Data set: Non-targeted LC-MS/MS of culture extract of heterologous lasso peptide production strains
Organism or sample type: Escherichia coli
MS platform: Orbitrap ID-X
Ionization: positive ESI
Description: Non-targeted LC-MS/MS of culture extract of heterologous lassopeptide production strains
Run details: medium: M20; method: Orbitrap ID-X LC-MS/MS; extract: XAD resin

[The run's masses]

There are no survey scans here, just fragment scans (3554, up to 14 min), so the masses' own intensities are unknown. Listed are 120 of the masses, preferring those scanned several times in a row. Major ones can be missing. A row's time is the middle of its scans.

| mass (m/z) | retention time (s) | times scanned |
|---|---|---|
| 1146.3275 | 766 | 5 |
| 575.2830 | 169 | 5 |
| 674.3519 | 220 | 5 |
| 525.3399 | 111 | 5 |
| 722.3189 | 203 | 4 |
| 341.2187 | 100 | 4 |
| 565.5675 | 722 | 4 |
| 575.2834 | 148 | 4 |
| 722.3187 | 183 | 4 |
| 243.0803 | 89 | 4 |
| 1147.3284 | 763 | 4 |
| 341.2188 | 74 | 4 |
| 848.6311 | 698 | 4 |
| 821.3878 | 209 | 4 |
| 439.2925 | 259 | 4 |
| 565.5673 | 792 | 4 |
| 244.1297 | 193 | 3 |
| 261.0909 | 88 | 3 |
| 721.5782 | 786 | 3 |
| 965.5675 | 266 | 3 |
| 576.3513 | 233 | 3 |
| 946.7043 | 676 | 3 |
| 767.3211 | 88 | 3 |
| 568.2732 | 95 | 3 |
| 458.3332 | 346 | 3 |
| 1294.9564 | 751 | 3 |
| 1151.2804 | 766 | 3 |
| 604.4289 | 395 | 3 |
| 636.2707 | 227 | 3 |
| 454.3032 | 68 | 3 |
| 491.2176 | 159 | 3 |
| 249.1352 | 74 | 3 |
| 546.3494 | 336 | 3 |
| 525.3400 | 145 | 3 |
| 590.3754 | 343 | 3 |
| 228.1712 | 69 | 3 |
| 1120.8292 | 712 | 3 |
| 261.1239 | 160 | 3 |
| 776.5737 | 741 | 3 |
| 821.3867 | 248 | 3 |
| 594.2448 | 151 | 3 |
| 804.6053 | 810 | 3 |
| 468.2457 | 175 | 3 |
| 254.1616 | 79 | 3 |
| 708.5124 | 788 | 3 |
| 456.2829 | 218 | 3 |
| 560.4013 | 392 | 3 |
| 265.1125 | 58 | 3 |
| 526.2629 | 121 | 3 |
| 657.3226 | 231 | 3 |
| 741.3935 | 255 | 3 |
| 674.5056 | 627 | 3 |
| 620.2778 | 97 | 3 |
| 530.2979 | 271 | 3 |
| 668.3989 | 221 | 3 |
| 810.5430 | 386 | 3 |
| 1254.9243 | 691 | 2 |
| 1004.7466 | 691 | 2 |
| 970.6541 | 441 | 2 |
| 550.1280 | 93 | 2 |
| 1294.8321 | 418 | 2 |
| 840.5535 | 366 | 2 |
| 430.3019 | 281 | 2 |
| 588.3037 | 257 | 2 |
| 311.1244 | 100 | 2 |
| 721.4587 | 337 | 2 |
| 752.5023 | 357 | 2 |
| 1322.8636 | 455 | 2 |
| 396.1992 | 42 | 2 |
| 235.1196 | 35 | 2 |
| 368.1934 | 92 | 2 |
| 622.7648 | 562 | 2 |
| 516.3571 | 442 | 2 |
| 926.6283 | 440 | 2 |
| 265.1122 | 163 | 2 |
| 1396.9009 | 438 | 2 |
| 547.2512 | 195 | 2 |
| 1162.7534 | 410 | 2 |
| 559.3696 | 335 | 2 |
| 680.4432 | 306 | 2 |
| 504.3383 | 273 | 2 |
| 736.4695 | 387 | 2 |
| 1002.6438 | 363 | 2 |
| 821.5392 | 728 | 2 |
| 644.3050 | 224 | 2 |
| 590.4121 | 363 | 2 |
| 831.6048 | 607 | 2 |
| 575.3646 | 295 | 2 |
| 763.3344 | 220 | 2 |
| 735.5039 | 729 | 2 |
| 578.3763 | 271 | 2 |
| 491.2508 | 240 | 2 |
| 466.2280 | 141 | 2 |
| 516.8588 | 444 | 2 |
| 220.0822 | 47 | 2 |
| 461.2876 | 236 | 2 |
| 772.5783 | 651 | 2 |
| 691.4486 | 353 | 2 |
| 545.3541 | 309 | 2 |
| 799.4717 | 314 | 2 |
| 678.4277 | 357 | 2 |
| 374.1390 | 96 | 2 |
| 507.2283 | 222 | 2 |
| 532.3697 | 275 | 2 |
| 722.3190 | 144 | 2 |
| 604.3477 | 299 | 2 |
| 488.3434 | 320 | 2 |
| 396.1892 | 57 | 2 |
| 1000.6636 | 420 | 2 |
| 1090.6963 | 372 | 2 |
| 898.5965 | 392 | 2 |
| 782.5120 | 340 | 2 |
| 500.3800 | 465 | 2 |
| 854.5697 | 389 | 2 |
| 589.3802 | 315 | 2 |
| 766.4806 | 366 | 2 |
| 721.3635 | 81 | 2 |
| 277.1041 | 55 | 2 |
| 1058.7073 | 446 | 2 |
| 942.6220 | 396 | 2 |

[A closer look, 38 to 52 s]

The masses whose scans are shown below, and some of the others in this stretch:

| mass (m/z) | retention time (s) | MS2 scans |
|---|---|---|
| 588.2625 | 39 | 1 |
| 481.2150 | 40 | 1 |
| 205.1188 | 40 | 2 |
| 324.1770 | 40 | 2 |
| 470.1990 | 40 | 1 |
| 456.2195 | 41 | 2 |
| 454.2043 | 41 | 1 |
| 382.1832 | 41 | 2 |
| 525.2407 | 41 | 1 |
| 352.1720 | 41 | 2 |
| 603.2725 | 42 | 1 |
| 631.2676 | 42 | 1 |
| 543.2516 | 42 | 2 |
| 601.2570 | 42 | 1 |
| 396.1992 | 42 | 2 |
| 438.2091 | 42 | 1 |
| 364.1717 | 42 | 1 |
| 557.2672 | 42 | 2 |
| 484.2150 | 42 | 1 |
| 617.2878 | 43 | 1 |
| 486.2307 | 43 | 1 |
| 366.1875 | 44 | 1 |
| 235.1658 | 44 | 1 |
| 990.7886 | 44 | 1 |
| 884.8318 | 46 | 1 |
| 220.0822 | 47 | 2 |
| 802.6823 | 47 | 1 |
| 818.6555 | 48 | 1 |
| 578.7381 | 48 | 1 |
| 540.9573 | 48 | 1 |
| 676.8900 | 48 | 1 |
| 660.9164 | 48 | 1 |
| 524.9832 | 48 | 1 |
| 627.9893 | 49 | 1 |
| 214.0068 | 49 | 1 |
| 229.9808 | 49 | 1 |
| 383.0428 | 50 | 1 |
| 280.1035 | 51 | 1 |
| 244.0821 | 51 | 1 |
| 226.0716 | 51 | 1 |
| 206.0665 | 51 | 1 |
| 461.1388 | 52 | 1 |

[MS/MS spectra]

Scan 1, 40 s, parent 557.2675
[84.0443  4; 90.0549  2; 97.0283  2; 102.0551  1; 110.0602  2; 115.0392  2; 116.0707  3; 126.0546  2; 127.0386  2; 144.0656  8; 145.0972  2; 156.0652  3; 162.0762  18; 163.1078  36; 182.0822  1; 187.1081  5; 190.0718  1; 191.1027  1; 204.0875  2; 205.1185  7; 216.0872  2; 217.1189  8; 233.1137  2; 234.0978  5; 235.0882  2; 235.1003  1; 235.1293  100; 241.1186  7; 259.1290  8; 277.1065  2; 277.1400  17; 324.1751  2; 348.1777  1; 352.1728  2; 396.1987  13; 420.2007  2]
Ion C21H41N4O13+, likely [M+H]+ of C21H40N4O13; structure open. (p = 0.98). Likely class: Organooxygen compounds.
Assigned peaks: 396.1987: C15H30N3O9+; 277.1400: C11H21N2O6+; 259.1290: C11H19N2O5+; 241.1186: C11H17N2O4+; 235.1293: C9H19N2O5+; 234.0978: C9H16NO6+; 217.1189: C9H17N2O4+; 205.1185: C8H17N2O4+; 187.1081: C8H15N2O3+; 163.1078: C6H15N2O3+; 162.0762: C6H12NO4+; 144.0656: C6H10NO3+

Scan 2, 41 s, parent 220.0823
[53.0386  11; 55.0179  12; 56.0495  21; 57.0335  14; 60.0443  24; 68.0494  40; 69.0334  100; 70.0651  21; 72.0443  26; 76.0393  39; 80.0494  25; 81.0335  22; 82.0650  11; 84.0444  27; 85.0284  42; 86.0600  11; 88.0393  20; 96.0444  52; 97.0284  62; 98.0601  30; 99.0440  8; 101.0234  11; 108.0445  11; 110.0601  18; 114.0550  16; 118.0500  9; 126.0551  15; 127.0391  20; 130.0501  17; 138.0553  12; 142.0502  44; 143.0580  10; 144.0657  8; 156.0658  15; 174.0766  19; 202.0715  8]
Ion formula C8H14NO6+; adduct and structure open. (p = 1.00).
Assigned peaks: 202.0715: C8H12NO5+ loss of H2O; 174.0766: C7H12NO4+ loss of CH2O2; 156.0658: C7H10NO3+ loss of CH2O2 + H2O; 144.0657: C6H10NO3+ loss of C2H4O3; 142.0502: C6H8NO3+ loss of C2H6O3; 138.0553: C7H8NO2+; 130.0501: C5H8NO3+ loss of C3H6O3; 127.0391: C6H7O3+ loss of C2H7NO3; 126.0551: C6H8NO2+ loss of C2H6O4; 118.0500: C4H8NO3+; 114.0550: C5H8NO2+; 110.0601: C6H8NO+; 108.0445: C6H6NO+; 101.0234: C4H5O3+; 99.0440: C5H7O2+; 98.0601: C5H8NO+; 97.0284: C5H5O2+; 96.0444: C5H6NO+; 88.0393: C3H6NO2+; 86.0600: C4H8NO+; 85.0284: C4H5O2+; 84.0444: C4H6NO+; 82.0650: C5H8N+; 81.0335: C5H5O+; 80.0494: C5H6N+; 76.0393: C2H6NO2+; 72.0443: C3H6NO+; 70.0651: C4H8N+; 69.0334: C4H5O+; 68.0494: C4H6N+; 60.0443: C2H6NO+; 57.0335: C3H5O+; 56.0495: C3H6N+; 55.0179: C3H3O+; 53.0386: C4H5+

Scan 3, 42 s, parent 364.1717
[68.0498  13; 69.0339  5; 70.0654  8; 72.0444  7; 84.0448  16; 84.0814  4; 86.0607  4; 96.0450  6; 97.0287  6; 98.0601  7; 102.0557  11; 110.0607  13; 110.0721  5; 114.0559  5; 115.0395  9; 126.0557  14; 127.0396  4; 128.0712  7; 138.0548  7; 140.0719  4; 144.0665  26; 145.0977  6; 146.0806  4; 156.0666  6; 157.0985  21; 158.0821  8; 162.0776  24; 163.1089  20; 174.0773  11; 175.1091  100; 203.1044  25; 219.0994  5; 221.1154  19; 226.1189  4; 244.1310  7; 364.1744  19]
By mass alone: 174.0773 C8H8N5+, 162.0776 C7H8N5+, 145.0977 C6H13N2O2+, 138.0548 C7H8NO2+, 128.0712 C6H10NO2+, 115.0395 C5H7O3+, 110.0607 C6H8NO+, 98.0601 C5H8NO+, 97.0287 C5H5O2+, 96.0450 C5H6NO+, 84.0448 C4H6NO+, 72.0444 C3H6NO+, 70.0654 C4H8N+, 69.0339 C4H5O+, 68.0498 C4H6N+. Often a marker: 84.0448 (glutamate or glutamine fragment); isomers are possible.

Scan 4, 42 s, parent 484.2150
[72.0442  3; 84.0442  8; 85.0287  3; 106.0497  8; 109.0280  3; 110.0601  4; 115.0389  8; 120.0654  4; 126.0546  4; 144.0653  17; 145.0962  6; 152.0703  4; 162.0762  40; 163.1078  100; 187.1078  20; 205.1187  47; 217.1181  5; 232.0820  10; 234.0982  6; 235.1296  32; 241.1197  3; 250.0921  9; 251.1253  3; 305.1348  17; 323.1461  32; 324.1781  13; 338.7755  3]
Ion C18H34N3O12+, likely [M+H]+ of C18H33N3O12; structure open. (p = 0.99). Likely class: Organooxygen compounds.
Assigned peaks: 323.1461: C12H23N2O8+; 305.1348: C12H21N2O7+; 250.0921: C9H16NO7+; 235.1296: C9H19N2O5+; 234.0982: C9H16NO6+; 232.0820: C9H14NO6+; 217.1181: C9H17N2O4+; 205.1187: C8H17N2O4+; 187.1078: C8H15N2O3+; 163.1078: C6H15N2O3+; 162.0762: C6H12NO4+; 144.0653: C6H10NO3+; 120.0654: C4H10NO3+; 115.0389: C5H7O3+; 106.0497: C3H8NO3+; 84.0442: C4H6NO+

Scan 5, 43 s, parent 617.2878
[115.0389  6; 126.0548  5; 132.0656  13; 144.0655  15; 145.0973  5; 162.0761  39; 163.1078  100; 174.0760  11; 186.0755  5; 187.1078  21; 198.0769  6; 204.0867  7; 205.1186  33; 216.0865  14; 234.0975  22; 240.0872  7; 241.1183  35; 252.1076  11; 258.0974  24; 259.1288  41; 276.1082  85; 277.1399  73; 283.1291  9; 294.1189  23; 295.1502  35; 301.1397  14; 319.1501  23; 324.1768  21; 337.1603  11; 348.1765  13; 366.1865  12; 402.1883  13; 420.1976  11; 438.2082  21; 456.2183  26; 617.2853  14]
Ion C23H45N4O15+, likely [M+H]+ of C23H44N4O15; structure open. (p = 0.97). Likely class: Organooxygen compounds.
Assigned peaks: 617.2853: C23H45N4O15+ (precursor); 456.2183: C17H34N3O11+; 438.2082: C17H32N3O10+; 420.1976: C17H30N3O9+; 402.1883: C19H30O9+•; 366.1865: C14H28N3O8+; 348.1765: C14H26N3O7+; 337.1603: C13H25N2O8+; 324.1768: C12H26N3O7+; 319.1501: C13H23N2O7+; 301.1397: C13H21N2O6+; 295.1502: C11H23N2O7+; 294.1189: C11H20NO8+; 283.1291: C13H19N2O5+; 277.1399: C11H21N2O6+; 276.1082: C11H18NO7+; 259.1288: C11H19N2O5+; 258.0974: C11H16NO6+; 252.1076: C9H18NO7+; 241.1183: C11H17N2O4+; 240.0872: C11H14NO5+; 234.0975: C9H16NO6+; 216.0865: C9H14NO5+; 205.1186: C8H17N2O4+; 204.0867: C8H14NO5+; 198.0769: C9H12NO4+; 187.1078: C8H15N2O3+; 186.0755: C8H12NO4+; 174.0760: C7H12NO4+; 163.1078: C6H15N2O3+; 162.0761: C6H12NO4+; 145.0973: C6H13N2O2+; 144.0655: C6H10NO3+; 132.0656: C5H10NO3+; 126.0548: C6H8NO2+; 115.0389: C5H7O3+
Structure candidates for C23H44N4O15 [M+H]+, most likely first: 6'''-Hydroxyparmomomycin, NC1CC(N)C(OC2OC(CO)C(O)C(O)C2N)C(OC2OC(CO)C(OC3OC(CO)C(O)C(O)C3N)C2O)C1O, p=18%; other, p=82%

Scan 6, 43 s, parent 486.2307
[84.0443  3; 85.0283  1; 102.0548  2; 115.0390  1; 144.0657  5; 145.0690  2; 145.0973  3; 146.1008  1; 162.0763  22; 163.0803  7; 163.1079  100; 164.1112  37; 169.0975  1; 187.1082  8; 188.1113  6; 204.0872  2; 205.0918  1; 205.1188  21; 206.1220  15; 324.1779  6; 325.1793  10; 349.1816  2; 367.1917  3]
Ion C18H36N3O12+, likely [M+H]+ of C18H35N3O12; structure open. (p = 0.89).
Assigned peaks: 205.1188: C8H17N2O4+; 187.1082: C8H15N2O3+; 163.1079: C6H15N2O3+; 162.0763: C6H12NO4+; 144.0657: C6H10NO3+
Structure candidates for C18H35N3O12 [M+H]+, most likely first: kanamycin X, NC1CC(N)C(OC2OC(CO)C(O)C(O)C2O)C(O)C1OC1OC(CO)C(O)C(N)C1O, p=6%; NCC1OC(OC2C(N)CC(N)C(OC3OC(CO)C(O)C(O)C3O)C2O)C(O)C(O)C1O, p=6%; other, p=88%

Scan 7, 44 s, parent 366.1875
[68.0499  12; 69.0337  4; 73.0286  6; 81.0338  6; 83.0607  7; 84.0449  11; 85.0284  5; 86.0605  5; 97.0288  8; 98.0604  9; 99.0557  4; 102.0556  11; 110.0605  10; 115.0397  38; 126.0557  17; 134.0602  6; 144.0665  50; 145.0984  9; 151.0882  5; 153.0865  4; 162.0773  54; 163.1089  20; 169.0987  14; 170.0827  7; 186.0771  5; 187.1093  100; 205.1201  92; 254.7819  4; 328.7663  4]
Ion C14H28N3O8+, likely [M+H]+ of C14H27N3O8; structure open. (p = 0.93). Likely class: Organooxygen compounds.
Assigned peaks: 205.1201: C11H15N3O+•; 186.0771: C8H12NO4+; 144.0665: C6H10NO3+; 134.0602: C8H8NO+; 126.0557: C6H8NO2+; 115.0397: C5H7O3+; 110.0605: C6H8NO+; 102.0556: C4H8NO2+; 99.0557: C4H7N2O+; 98.0604: C5H8NO+; 97.0288: C5H5O2+; 86.0605: C4H8NO+; 85.0284: C4H5O2+; 84.0449: C4H6NO+; 83.0607: C4H7N2+; 81.0338: C5H5O+; 73.0286: C3H5O2+; 69.0337: C4H5O+; 68.0499: C4H6N+

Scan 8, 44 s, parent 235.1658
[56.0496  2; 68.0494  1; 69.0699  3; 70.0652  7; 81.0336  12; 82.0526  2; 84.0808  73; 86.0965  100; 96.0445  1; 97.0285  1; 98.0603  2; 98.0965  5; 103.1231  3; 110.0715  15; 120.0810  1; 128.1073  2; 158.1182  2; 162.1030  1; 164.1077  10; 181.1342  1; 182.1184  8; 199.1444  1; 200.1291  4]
Ion C10H23N2O4+, likely [M+H]+ of C10H22N2O4; structure open. (p = 0.94).
Assigned peaks: 182.1184: C10H16NO2+ loss of 2 H2O + NH3; 164.1077: C10H14NO+; 98.0965: C6H12N+; 86.0965: C5H12N+; 84.0808: C5H10N+; 81.0336: C5H5O+; 70.0652: C4H8N+
Structure candidates for C10H22N2O4 [M+H]+, most likely first: 1-(5-aminopentylamino)-3,4,5-trihydroxypentan-2-one, NCCCCCNCC(=O)C(O)C(O)CO, p=39%; NCCCCCNCC1OC(O)C(O)C1O (in silico), p=3%; other, p=58%

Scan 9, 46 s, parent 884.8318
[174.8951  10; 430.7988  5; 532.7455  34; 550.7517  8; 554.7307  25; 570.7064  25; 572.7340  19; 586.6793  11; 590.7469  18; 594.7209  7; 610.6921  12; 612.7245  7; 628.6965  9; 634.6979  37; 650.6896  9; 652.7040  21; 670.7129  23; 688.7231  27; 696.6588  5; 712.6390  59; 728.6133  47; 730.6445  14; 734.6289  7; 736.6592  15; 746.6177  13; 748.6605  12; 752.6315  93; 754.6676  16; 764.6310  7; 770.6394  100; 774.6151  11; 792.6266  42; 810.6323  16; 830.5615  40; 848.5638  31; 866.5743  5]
Reads as salt cluster ion (C12H23O24S2PNa7K2+). This scan alone may not settle the call. (p = 0.78)

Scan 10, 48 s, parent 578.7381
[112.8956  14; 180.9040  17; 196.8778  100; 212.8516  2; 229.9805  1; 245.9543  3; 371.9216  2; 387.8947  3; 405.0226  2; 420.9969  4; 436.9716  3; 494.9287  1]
Likely inorganic or metal-containing ion. (p = 0.65)

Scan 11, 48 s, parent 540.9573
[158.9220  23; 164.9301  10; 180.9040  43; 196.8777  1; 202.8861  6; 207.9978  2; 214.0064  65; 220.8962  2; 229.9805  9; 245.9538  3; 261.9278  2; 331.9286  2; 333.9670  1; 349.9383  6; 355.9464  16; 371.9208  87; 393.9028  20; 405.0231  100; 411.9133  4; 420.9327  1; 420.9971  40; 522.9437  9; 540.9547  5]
Likely inorganic or metal-containing ion. (p = 0.80)

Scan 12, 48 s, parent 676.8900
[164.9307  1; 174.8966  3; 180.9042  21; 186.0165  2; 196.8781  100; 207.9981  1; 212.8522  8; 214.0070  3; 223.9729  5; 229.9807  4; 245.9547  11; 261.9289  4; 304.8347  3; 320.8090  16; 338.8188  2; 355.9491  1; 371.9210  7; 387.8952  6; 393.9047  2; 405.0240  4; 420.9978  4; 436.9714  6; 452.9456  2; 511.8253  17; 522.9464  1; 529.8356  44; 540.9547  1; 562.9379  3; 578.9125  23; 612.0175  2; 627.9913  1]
Likely inorganic or metal-containing ion. (p = 0.65)

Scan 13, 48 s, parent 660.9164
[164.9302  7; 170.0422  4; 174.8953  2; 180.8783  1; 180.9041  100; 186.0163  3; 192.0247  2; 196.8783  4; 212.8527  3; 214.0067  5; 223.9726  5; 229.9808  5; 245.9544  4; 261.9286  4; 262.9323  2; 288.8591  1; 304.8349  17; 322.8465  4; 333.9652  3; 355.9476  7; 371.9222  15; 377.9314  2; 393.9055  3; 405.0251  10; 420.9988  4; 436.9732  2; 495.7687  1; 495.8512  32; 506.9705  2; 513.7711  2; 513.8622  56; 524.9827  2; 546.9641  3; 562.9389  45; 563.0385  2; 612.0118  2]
Likely inorganic or metal-containing ion. (p = 0.65)

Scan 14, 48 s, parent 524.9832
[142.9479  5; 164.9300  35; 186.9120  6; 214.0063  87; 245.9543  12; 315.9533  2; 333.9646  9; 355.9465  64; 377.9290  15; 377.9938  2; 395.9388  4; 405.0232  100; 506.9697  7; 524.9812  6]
Likely inorganic or metal-containing ion. (p = 0.65)

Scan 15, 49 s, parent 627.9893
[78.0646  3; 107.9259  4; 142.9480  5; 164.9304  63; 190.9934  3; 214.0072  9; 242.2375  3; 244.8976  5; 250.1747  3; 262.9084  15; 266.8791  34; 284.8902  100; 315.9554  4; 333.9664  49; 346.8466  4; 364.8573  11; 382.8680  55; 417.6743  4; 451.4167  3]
Likely inorganic or metal-containing ion. (p = 0.80)

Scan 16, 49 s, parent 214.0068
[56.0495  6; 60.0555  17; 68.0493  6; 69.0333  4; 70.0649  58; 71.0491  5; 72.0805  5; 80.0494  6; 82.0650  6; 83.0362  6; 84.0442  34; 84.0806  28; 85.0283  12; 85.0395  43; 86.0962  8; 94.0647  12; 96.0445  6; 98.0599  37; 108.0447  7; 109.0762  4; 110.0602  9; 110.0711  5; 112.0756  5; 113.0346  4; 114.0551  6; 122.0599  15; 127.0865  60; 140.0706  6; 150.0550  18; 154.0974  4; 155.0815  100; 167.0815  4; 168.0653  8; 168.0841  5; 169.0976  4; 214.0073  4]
Unassigned.

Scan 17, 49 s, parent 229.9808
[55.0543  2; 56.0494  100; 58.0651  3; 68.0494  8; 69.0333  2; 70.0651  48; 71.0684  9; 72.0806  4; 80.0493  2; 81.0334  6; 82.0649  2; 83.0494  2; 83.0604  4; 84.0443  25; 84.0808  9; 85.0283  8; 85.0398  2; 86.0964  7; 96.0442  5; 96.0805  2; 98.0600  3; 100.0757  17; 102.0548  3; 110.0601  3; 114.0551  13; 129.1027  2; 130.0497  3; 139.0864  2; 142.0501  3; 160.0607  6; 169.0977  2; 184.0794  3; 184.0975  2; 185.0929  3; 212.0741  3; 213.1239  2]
Ion formula probably C6H10Cl2NO2S+. (p = 0.57).
Assigned peaks: 114.0551: C5H8NO2+; 100.0757: C5H10NO+; 96.0442: C5H6NO+; 85.0283: C4H5O2+; 84.0808: C5H10N+; 84.0443: C4H6NO+; 81.0334: C5H5O+; 70.0651: C4H8N+; 68.0494: C4H6N+; 56.0494: C3H6N+
Structure candidates for C6H9Cl2NO2S [M+H]+, most likely first: 2-amino-4-[(Z)-1,2-dichloroethenyl]sulfanylbutanoic acid, NC(CCSC(Cl)=CCl)C(=O)O, p=45%; other, p=55%

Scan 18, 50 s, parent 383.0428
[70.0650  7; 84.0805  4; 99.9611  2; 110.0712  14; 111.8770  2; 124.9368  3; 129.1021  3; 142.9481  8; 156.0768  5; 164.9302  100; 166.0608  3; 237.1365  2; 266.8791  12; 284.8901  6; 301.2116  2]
By mass alone: 110.0712 C5H8N3+, 70.0650 C4H8N+.

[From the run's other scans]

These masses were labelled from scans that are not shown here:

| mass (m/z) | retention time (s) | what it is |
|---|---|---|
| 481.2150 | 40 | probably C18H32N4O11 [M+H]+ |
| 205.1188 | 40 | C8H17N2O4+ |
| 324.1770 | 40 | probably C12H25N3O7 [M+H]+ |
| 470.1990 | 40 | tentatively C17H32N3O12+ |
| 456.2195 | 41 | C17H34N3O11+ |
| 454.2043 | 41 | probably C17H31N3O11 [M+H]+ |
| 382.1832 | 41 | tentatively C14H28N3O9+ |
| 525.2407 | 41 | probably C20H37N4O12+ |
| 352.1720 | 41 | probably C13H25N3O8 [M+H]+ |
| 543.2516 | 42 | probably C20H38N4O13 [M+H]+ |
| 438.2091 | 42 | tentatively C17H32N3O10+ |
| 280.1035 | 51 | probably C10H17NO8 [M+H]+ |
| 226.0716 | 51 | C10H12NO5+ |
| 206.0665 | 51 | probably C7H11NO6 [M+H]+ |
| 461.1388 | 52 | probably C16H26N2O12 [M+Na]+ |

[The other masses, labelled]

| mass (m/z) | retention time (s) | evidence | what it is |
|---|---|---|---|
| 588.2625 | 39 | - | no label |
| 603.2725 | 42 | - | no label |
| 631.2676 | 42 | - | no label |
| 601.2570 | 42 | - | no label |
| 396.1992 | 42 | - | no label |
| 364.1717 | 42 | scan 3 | no label |
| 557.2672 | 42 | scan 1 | probably C21H40N4O13 [M+H]+ |
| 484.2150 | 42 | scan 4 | probably C18H33N3O12 [M+H]+ |
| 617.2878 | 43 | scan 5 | probably C23H44N4O15 [M+H]+ |
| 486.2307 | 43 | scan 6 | probably C18H35N3O12 [M+H]+ |
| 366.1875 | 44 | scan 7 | probably C14H27N3O8 [M+H]+ |
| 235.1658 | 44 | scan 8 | probably C10H22N2O4 [M+H]+ |
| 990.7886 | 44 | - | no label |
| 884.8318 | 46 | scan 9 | probably a salt cluster ion |
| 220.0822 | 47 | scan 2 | C8H14NO6+ |
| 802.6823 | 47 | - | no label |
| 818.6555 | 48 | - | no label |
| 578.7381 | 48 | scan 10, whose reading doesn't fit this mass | no label |
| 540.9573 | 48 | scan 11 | probably an inorganic or metal-containing ion |
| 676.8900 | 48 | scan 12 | probably an inorganic or metal-containing ion |
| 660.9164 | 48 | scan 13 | probably an inorganic or metal-containing ion |
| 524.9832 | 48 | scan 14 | probably an inorganic or metal-containing ion |
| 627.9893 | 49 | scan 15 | probably an inorganic or metal-containing ion |
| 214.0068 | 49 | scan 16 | no label |
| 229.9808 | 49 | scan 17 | tentatively C6H10Cl2NO2S+ |
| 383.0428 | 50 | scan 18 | no label |
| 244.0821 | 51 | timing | probably [M+H-2H2O]+ of the molecule that gives 280.1035 (C10H17NO8) |

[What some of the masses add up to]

- At 51 s, 2 masses probably come from one molecule, C10H17NO8: 280.1035 [M+H]+ and 244.0821 [M+H-2H2O]+.